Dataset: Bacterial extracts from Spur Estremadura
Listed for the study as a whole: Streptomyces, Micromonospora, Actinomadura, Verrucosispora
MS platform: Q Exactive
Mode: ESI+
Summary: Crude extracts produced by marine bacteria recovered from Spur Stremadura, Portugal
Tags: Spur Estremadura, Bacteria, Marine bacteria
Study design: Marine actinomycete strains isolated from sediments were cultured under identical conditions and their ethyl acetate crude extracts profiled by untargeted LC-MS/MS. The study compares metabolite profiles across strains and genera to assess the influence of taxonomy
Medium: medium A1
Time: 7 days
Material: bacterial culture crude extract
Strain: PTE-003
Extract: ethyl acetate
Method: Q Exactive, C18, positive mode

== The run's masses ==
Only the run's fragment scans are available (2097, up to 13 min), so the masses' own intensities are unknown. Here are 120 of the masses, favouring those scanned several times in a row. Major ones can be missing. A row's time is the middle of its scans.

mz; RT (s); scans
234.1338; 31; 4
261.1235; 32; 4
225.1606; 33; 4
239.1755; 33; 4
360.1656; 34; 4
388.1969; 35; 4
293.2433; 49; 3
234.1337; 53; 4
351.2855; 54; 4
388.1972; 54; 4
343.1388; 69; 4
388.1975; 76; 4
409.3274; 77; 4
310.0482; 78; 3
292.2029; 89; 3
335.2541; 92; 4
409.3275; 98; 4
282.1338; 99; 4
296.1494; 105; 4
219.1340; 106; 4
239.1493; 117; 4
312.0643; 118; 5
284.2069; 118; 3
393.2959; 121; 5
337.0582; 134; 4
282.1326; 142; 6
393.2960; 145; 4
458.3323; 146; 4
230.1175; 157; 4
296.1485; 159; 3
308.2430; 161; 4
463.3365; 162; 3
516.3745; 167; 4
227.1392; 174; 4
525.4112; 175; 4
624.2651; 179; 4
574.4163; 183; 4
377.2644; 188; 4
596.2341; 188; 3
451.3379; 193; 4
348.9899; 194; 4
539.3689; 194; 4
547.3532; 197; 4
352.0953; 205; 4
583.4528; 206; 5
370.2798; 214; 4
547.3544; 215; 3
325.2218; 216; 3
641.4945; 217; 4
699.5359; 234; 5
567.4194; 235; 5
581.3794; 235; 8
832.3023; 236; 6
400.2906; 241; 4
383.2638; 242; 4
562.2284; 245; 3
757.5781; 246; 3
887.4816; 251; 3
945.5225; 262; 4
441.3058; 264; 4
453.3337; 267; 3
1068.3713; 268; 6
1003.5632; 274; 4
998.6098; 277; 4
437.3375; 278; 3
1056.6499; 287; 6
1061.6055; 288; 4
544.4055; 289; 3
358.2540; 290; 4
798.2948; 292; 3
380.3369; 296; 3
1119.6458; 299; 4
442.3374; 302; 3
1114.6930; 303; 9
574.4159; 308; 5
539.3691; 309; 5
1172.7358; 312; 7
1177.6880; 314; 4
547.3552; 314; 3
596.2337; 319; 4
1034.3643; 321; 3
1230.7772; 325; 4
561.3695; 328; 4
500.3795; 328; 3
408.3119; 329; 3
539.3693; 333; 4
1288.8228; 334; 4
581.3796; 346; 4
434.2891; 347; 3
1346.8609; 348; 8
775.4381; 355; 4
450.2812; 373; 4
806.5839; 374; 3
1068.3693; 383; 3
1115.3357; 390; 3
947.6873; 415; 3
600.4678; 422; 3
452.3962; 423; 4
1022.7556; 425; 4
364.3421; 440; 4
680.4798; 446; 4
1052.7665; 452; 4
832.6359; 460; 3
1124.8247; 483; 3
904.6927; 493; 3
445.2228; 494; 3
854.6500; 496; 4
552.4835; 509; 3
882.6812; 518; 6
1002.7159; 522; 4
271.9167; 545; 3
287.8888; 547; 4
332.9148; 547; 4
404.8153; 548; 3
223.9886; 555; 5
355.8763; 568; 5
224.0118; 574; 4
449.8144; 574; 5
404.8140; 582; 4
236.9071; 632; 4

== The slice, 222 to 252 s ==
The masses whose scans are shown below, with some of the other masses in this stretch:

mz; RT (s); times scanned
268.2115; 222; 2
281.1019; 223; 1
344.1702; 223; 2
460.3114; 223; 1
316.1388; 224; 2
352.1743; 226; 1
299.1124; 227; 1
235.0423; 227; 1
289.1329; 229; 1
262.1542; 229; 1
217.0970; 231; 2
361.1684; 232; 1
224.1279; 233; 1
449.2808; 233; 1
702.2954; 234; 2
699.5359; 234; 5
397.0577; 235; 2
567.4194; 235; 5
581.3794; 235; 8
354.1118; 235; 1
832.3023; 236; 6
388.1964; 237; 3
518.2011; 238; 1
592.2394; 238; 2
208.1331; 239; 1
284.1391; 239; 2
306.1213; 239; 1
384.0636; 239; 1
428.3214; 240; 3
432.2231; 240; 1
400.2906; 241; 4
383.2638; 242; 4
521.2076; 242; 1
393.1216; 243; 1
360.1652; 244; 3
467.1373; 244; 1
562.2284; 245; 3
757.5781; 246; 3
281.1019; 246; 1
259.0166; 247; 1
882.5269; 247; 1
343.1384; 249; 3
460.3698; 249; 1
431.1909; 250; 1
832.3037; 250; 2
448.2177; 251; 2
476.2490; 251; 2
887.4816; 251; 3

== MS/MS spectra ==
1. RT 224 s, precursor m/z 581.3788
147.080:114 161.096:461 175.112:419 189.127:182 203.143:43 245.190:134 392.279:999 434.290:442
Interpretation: Tentative formulas, best first: C31H53N2O8+, score 0.13. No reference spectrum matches.

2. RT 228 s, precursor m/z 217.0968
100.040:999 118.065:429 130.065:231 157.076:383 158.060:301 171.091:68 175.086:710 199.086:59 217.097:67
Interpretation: Composition C12H13N2O2+; not identified further. Estimated probability 1.00. Class: Indoles and derivatives.
Peaks:
  m/z 217.097 C12H13N2O2+ precursor
  m/z 199.086 C12H11N2O+
  m/z 175.086 C10H11N2O+
  m/z 171.091 C11H11N2+
  m/z 158.060 C10H8NO+
  m/z 157.076 C10H9N2+
  m/z 130.065 C9H8N+
  m/z 118.065 C8H8N+
  m/z 100.040 C4H6NO2+

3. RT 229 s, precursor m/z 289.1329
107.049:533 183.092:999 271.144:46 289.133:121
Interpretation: Best ion formula, uncertain: C19H17N2O+. Estimated probability 0.73.
Peaks:
  m/z 289.133 C19H17N2O+ precursor
  m/z 183.092 C12H11N2+
  m/z 107.049 C7H7O+
Possible structures for C19H16N2O [M+H]+ (probability):
  2-[(9H-carbazol-1-ylamino)methyl]phenol, Oc1ccccc1CNc1cccc2c1[nH]c1ccccc12: 20%
  2-[(9H-carbazol-3-ylamino)methyl]phenol, Oc1ccccc1CNc1ccc2[nH]c3ccccc3c2c1: 13%
  not listed: 67%

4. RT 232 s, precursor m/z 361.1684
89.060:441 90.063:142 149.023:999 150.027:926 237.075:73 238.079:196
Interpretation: Tentatively bis[2-(2-hydroxyethoxy)ethyl] benzene-1,2-dicarboxylate, O=C(OCCOCCO)c1ccccc1C(=O)OCCOCCO or a related isomer (C16H22O8, [M+NH4]+). Estimated probability 0.51. Class: Benzene and substituted derivatives. What was isolated is the M+1 isotope of that ion.

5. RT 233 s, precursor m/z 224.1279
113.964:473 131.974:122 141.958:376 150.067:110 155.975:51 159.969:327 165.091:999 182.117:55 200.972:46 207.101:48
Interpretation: Composition C12H18NO3+; not identified further. Much of the strong signal is not assigned to this ion.

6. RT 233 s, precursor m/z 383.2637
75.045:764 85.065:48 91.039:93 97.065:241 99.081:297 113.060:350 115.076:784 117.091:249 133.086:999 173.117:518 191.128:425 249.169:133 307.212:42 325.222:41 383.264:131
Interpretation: Likely formula C18H38O8 ([M+H]+, ion C18H39O8+). Estimated probability 0.95. Class: Organooxygen compounds.
Peaks:
  m/z 383.264 C18H39O8+ precursor
  m/z 325.222 C15H33O7+
  m/z 307.212 C15H31O6+
  m/z 249.169 C12H25O5+
  m/z 191.128 C9H19O4+
  m/z 173.117 C9H17O3+
  m/z 133.086 C6H13O3+
  m/z 117.091 C6H13O2+
  m/z 115.076 C6H11O2+
  m/z 113.060 C6H9O2+
  m/z 99.081 C6H11O+
  m/z 97.065 C6H9O+
  m/z 91.039 C3H7O3+
  m/z 85.065 C5H9O+
  m/z 75.045 C3H7O2+

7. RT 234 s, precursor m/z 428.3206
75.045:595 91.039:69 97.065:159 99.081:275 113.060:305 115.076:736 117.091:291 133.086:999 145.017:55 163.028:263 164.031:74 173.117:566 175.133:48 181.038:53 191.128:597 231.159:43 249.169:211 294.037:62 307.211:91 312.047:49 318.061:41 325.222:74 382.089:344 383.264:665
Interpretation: Neutral losses: C2H7N to 383.264. By mass alone: 91.039 C3H7O3+, 75.045 C3H7O2+. Tentative formulas, best first: C24H46NO3S+, score 0.16. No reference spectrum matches.

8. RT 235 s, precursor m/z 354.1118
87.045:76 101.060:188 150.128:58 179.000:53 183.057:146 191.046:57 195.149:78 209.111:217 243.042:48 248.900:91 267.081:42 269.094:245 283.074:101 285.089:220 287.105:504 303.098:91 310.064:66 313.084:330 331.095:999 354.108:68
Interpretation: By mass alone: 150.128 C10H16N+, 87.045 C4H7O2+. No confident formula. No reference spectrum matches.

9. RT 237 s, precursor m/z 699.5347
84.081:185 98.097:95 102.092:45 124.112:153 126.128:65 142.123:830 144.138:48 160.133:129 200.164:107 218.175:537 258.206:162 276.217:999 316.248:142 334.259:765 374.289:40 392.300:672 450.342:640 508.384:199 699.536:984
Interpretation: By mass alone: 126.128 C8H16N+, 124.112 C8H14N+, 98.097 C6H12N+, 84.081 C5H10N+. Often a marker: 84.081 (lysine or pipecolate immonium); isomers are possible. No confident formula. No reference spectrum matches.

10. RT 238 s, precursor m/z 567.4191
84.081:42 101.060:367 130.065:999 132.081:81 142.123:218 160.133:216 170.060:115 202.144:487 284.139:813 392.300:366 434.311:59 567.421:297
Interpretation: By mass alone: 132.081 C9H10N+, 130.065 C9H8N+. Often a marker: 130.065 (indole methylene); isomers are possible. No confident formula. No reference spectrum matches.

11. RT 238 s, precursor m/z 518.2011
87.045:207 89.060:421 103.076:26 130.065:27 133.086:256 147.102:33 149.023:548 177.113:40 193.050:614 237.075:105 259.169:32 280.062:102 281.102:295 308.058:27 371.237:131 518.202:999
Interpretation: By mass alone: 89.060 C4H9O2+, 87.045 C4H7O2+. Often a marker: 89.060 (polyethylene glycol unit); isomers are possible. No confident formula. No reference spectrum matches.

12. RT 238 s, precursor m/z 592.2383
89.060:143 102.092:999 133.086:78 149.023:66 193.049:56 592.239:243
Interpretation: Best ion formula, uncertain: C29H38NO12+. Estimated probability 0.50.
Peaks:
  m/z 592.239 C29H38NO12+ precursor
  m/z 193.049 C10H9O4+
  m/z 149.023 C8H5O3+
  m/z 133.086 C6H13O3+
  m/z 102.092 C5H12NO+
  m/z 89.060 C4H9O2+

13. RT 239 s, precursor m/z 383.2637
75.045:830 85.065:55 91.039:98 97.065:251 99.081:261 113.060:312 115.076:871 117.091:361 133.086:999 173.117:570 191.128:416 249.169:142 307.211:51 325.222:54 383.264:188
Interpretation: Likely formula C18H38O8 ([M+H]+, ion C18H39O8+). Estimated probability 0.91. Class: Organooxygen compounds.
Peaks:
  m/z 383.264 C18H39O8+ precursor
  m/z 325.222 C15H33O7+
  m/z 307.211 C15H31O6+
  m/z 249.169 C12H25O5+
  m/z 191.128 C9H19O4+
  m/z 173.117 C9H17O3+
  m/z 133.086 C6H13O3+
  m/z 117.091 C6H13O2+
  m/z 115.076 C6H11O2+
  m/z 113.060 C6H9O2+
  m/z 99.081 C6H11O+
  m/z 97.065 C6H9O+
  m/z 91.039 C3H7O3+
  m/z 85.065 C5H9O+
  m/z 75.045 C3H7O2+

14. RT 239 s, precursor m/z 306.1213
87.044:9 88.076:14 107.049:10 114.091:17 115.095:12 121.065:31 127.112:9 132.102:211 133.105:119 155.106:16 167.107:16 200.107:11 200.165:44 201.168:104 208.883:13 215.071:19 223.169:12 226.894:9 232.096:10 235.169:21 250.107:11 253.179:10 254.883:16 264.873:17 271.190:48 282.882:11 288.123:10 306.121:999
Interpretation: Composition C16H17N3NaO2+; not identified further. Another ion of the same compound would help confirm this.

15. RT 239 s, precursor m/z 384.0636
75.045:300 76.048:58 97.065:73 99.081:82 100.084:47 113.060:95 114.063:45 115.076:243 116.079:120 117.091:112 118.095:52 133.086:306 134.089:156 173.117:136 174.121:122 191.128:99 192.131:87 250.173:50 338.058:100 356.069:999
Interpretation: Neutral losses: CO to 356.069. By mass alone: 75.045 C3H7O2+. No confident formula. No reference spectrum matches.

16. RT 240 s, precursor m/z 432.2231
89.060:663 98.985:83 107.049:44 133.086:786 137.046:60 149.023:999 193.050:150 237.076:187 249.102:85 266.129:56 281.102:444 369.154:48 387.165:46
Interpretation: Likely formula C20H30O9 ([M+NH4]+, ion C20H34NO9+). Estimated probability 0.71.
Peaks:
  m/z 387.165 C18H27O9+
  m/z 369.154 C18H25O8+
  m/z 237.076 C12H13O5+
  m/z 193.050 C10H9O4+
  m/z 149.023 C8H5O3+
  m/z 133.086 C6H13O3+
  m/z 107.049 C7H7O+
  m/z 89.060 C4H9O2+
Possible structures for C20H30O9 [M+NH4]+ (probability):
  CCOCCOCCOC(=O)c1ccccc1C(=O)OCCOCCOCCO (in silico): 12%
  CCC(CO)(CO)COC(=O)c1ccccc1C(=O)OCCOCCOCCO: 10%
  not listed: 78%

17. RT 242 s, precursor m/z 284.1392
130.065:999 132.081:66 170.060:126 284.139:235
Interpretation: Putatively cyclo(L-Trp-L-Pro) (C16H17N3O2, [M+H]+): O=C1NC(Cc2c[nH]c3ccccc23)C(=O)N2CCCC12. Compound class: Carboxylic acids and derivatives.
Peaks:
  m/z 284.139 C16H18N3O2+ precursor
  m/z 170.060 C11H8NO+
  m/z 132.081 C9H10N+ (piece *Cc1c[nH]c2ccccc12)
  m/z 130.065 C9H8N+ indolylmethyl (quinolinium)

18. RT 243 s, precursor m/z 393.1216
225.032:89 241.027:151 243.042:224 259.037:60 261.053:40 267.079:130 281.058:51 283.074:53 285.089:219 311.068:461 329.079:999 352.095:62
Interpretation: Reads as iron adduct ion (FeC18H27NO5+). Estimated probability 0.68.

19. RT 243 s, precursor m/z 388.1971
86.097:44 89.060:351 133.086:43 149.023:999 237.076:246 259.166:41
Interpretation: Likely formula C18H26O8 ([M+NH4]+, ion C18H30NO8+). Estimated probability 0.76.
Peaks:
  m/z 149.023 C8H5O3+
  m/z 133.086 C6H13O3+
  m/z 89.060 C4H9O2+

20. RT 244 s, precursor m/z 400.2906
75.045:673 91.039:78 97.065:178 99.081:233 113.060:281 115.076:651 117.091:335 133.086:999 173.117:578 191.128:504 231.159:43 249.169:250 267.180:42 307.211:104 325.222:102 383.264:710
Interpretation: Comes out with scan 6, and the two masses fit one molecule, C18H38O8, as [M+H]+ there and [M+NH4]+ here. So this ion is probably C18H42NO8+.
Peaks:
  m/z 383.264 C18H39O8+
  m/z 325.222 C15H33O7+
  m/z 307.211 C15H31O6+
  m/z 267.180 C12H27O6+
  m/z 191.128 C9H19O4+
  m/z 173.117 C9H17O3+
  m/z 133.086 C6H13O3+
  m/z 117.091 C6H13O2+
  m/z 115.076 C6H11O2+
  m/z 113.060 C6H9O2+
  m/z 99.081 C6H11O+
  m/z 97.065 C6H9O+
  m/z 91.039 C3H7O3+
  m/z 75.045 C3H7O2+

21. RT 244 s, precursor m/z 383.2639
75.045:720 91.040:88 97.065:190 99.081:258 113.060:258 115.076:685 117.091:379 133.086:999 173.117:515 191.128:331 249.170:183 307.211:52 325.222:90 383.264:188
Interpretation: Likely formula C18H38O8 ([M+H]+, ion C18H39O8+). Estimated probability 0.91. Class: Organooxygen compounds.
Peaks:
  m/z 383.264 C18H39O8+ precursor
  m/z 325.222 C15H33O7+
  m/z 307.211 C15H31O6+
  m/z 249.170 C12H25O5+
  m/z 191.128 C9H19O4+
  m/z 173.117 C9H17O3+
  m/z 133.086 C6H13O3+
  m/z 117.091 C6H13O2+
  m/z 115.076 C6H11O2+
  m/z 113.060 C6H9O2+
  m/z 99.081 C6H11O+
  m/z 97.065 C6H9O+
  m/z 91.040 C3H7O3+
  m/z 75.045 C3H7O2+

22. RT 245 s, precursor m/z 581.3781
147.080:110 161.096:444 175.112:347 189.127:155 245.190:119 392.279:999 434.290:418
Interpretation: Tentative formulas, best first: C31H53N2O8+, score 0.09. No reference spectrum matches.

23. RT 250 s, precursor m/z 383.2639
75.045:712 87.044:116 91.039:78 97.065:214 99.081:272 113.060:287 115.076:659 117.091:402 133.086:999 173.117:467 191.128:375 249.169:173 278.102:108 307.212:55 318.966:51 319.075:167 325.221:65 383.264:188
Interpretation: Likely formula C18H38O8 ([M+H]+, ion C18H39O8+). Estimated probability 0.94. Class: Organooxygen compounds.
Peaks:
  m/z 383.264 C18H39O8+ precursor
  m/z 325.221 C15H33O7+
  m/z 307.212 C15H31O6+
  m/z 249.169 C12H25O5+
  m/z 191.128 C9H19O4+
  m/z 173.117 C9H17O3+
  m/z 133.086 C6H13O3+
  m/z 117.091 C6H13O2+
  m/z 115.076 C6H11O2+
  m/z 113.060 C6H9O2+
  m/z 99.081 C6H11O+
  m/z 97.065 C6H9O+
  m/z 91.039 C3H7O3+
  m/z 87.044 C4H7O2+
  m/z 75.045 C3H7O2+

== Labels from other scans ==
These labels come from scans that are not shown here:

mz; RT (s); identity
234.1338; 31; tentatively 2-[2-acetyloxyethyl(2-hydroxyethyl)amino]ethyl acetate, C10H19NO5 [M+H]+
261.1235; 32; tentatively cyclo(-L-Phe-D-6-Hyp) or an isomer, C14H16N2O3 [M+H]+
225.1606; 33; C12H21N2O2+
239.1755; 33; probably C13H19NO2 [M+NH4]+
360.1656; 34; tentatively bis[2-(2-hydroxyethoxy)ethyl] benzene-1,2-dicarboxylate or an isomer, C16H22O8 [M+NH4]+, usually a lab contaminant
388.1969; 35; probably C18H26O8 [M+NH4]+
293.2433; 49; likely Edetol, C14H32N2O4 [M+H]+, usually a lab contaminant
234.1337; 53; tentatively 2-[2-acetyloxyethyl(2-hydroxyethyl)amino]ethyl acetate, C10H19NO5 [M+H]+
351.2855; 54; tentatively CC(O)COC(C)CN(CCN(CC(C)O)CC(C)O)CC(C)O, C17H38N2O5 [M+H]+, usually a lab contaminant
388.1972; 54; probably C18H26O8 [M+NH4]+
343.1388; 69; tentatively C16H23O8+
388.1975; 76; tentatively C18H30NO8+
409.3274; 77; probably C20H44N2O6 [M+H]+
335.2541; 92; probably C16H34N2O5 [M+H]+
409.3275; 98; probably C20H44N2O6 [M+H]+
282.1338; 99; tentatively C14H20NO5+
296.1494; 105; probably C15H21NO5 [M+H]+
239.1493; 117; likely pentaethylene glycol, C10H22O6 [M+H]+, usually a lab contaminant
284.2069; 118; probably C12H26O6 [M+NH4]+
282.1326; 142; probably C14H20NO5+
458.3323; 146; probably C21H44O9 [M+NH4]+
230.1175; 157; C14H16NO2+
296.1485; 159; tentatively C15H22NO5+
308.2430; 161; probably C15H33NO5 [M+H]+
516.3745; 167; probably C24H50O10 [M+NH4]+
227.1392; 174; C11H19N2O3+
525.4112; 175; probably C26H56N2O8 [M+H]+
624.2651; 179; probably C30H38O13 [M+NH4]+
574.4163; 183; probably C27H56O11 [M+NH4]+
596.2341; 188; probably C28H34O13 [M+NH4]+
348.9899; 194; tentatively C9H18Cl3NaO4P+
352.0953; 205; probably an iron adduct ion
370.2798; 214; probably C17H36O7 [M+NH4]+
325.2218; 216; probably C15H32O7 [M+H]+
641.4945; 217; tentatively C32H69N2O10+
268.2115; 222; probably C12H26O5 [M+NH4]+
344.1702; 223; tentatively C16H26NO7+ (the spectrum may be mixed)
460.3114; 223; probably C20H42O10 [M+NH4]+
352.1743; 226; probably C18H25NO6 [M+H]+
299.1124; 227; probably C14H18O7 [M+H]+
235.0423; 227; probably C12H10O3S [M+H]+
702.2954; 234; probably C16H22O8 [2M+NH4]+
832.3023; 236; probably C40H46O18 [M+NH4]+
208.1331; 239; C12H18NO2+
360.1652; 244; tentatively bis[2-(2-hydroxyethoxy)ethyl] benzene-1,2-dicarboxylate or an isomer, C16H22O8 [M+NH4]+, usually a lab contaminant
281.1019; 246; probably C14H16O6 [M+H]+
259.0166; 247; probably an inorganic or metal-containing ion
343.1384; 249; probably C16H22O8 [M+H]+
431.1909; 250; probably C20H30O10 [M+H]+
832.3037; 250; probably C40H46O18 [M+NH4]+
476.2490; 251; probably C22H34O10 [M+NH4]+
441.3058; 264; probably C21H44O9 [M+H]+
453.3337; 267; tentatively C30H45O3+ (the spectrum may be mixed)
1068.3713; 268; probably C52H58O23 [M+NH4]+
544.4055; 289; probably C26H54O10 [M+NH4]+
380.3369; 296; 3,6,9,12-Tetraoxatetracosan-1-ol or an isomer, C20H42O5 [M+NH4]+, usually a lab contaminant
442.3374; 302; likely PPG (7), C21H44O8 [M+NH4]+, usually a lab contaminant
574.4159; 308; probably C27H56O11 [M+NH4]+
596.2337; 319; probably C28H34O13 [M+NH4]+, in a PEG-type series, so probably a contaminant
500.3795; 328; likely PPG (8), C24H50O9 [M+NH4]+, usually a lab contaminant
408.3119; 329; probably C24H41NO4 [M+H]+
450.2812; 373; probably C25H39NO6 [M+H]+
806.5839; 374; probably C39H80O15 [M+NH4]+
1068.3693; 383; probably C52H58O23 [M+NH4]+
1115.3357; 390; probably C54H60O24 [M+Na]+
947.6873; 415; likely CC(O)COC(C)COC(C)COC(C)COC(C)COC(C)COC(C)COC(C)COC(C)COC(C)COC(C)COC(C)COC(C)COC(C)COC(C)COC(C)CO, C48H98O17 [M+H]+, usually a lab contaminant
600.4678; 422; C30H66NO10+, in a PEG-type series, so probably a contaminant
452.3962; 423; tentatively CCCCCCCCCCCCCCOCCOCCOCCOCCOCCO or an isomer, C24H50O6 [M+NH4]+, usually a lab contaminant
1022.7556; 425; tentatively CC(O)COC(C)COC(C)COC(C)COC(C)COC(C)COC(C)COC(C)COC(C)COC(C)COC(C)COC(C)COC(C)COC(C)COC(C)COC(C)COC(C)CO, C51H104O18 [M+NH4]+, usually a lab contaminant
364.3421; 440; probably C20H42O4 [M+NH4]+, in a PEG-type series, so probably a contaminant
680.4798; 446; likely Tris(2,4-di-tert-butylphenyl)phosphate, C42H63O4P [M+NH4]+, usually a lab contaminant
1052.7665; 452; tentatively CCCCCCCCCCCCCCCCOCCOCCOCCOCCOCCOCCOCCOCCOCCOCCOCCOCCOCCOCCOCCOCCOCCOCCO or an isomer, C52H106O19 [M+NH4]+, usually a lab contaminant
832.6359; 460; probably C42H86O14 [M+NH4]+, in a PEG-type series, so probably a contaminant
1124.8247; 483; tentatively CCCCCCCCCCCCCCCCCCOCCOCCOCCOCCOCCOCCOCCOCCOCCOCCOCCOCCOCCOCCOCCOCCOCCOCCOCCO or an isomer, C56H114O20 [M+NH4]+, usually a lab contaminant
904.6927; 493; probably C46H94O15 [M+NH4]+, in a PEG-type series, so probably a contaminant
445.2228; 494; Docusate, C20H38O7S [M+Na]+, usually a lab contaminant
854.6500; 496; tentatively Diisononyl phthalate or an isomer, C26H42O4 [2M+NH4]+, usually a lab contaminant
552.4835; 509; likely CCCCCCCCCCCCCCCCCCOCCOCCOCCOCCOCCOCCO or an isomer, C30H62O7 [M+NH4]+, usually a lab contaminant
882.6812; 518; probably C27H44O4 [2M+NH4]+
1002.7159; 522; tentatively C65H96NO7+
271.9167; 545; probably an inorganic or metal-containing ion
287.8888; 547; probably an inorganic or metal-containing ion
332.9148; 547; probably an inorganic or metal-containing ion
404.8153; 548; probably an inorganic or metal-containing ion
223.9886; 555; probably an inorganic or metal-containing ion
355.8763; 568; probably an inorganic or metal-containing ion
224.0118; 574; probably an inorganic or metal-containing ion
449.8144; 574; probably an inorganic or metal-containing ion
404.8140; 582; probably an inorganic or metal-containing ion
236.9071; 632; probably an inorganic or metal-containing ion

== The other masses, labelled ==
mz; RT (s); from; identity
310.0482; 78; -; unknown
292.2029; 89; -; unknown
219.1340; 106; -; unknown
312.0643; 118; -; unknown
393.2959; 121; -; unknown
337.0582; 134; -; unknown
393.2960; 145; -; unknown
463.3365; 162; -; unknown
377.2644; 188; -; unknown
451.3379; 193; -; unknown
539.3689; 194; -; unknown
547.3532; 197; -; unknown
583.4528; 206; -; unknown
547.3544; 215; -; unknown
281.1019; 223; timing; probably [M+H-H2O]+ of the molecule that gives 299.1124 (C14H18O7)
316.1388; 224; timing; probably [M+NH4]+ of the molecule that gives 299.1124 (C14H18O7)
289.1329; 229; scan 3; tentatively C19H17N2O+
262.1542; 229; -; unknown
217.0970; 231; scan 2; C12H13N2O2+
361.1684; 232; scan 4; perhaps an isotope peak of C16H26NO8+
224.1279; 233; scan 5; probably C12H18NO3+ (the spectrum may be mixed)
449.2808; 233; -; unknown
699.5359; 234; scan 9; unknown
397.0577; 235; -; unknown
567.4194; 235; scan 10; unknown
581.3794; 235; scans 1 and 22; unknown
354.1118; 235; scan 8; unknown
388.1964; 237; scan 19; probably C18H26O8 [M+NH4]+
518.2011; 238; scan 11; unknown
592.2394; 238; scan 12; tentatively C29H38NO12+
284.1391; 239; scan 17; putatively cyclo(L-Trp-L-Pro), C16H17N3O2 [M+H]+
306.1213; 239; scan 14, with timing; probably [M+Na]+ of the molecule that gives 284.1391 (putatively cyclo(L-Trp-L-Pro))
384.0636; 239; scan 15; unknown
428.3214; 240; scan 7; unknown
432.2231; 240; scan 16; probably C20H30O9 [M+NH4]+
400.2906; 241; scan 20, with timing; probably [M+NH4]+ of the molecule that gives 383.2638 (C18H38O8)
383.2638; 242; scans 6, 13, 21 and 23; probably C18H38O8 [M+H]+
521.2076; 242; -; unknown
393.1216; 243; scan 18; probably an iron adduct ion
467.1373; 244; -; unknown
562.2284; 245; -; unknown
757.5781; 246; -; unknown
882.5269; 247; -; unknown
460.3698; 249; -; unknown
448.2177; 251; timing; probably [M+NH4]+ of the molecule that gives 431.1909 (C20H30O10)
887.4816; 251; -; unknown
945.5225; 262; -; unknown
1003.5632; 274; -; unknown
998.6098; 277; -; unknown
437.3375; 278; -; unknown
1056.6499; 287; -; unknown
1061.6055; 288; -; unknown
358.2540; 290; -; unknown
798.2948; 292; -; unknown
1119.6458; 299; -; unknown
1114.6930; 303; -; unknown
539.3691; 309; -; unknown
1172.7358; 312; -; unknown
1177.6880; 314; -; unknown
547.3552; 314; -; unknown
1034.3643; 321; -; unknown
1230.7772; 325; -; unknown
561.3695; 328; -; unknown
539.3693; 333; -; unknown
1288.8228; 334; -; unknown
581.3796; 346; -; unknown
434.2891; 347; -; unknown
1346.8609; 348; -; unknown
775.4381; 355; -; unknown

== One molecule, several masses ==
- At 227 s, 3 masses probably come from one molecule, C14H18O7: 299.1124 [M+H]+, 316.1388 [M+NH4]+ and 281.1019 [M+H-H2O]+.
- At 239 s, 2 masses probably come from one molecule, putatively cyclo(L-Trp-L-Pro) (C16H17N3O2): 284.1391 [M+H]+ and 306.1213 [M+Na]+.
- At 242 s, 2 masses probably come from one molecule, C18H38O8: 383.2638 [M+H]+ and 400.2906 [M+NH4]+.
- At 250 s, 2 masses probably come from one molecule, C20H30O10: 431.1909 [M+H]+ and 448.2177 [M+NH4]+.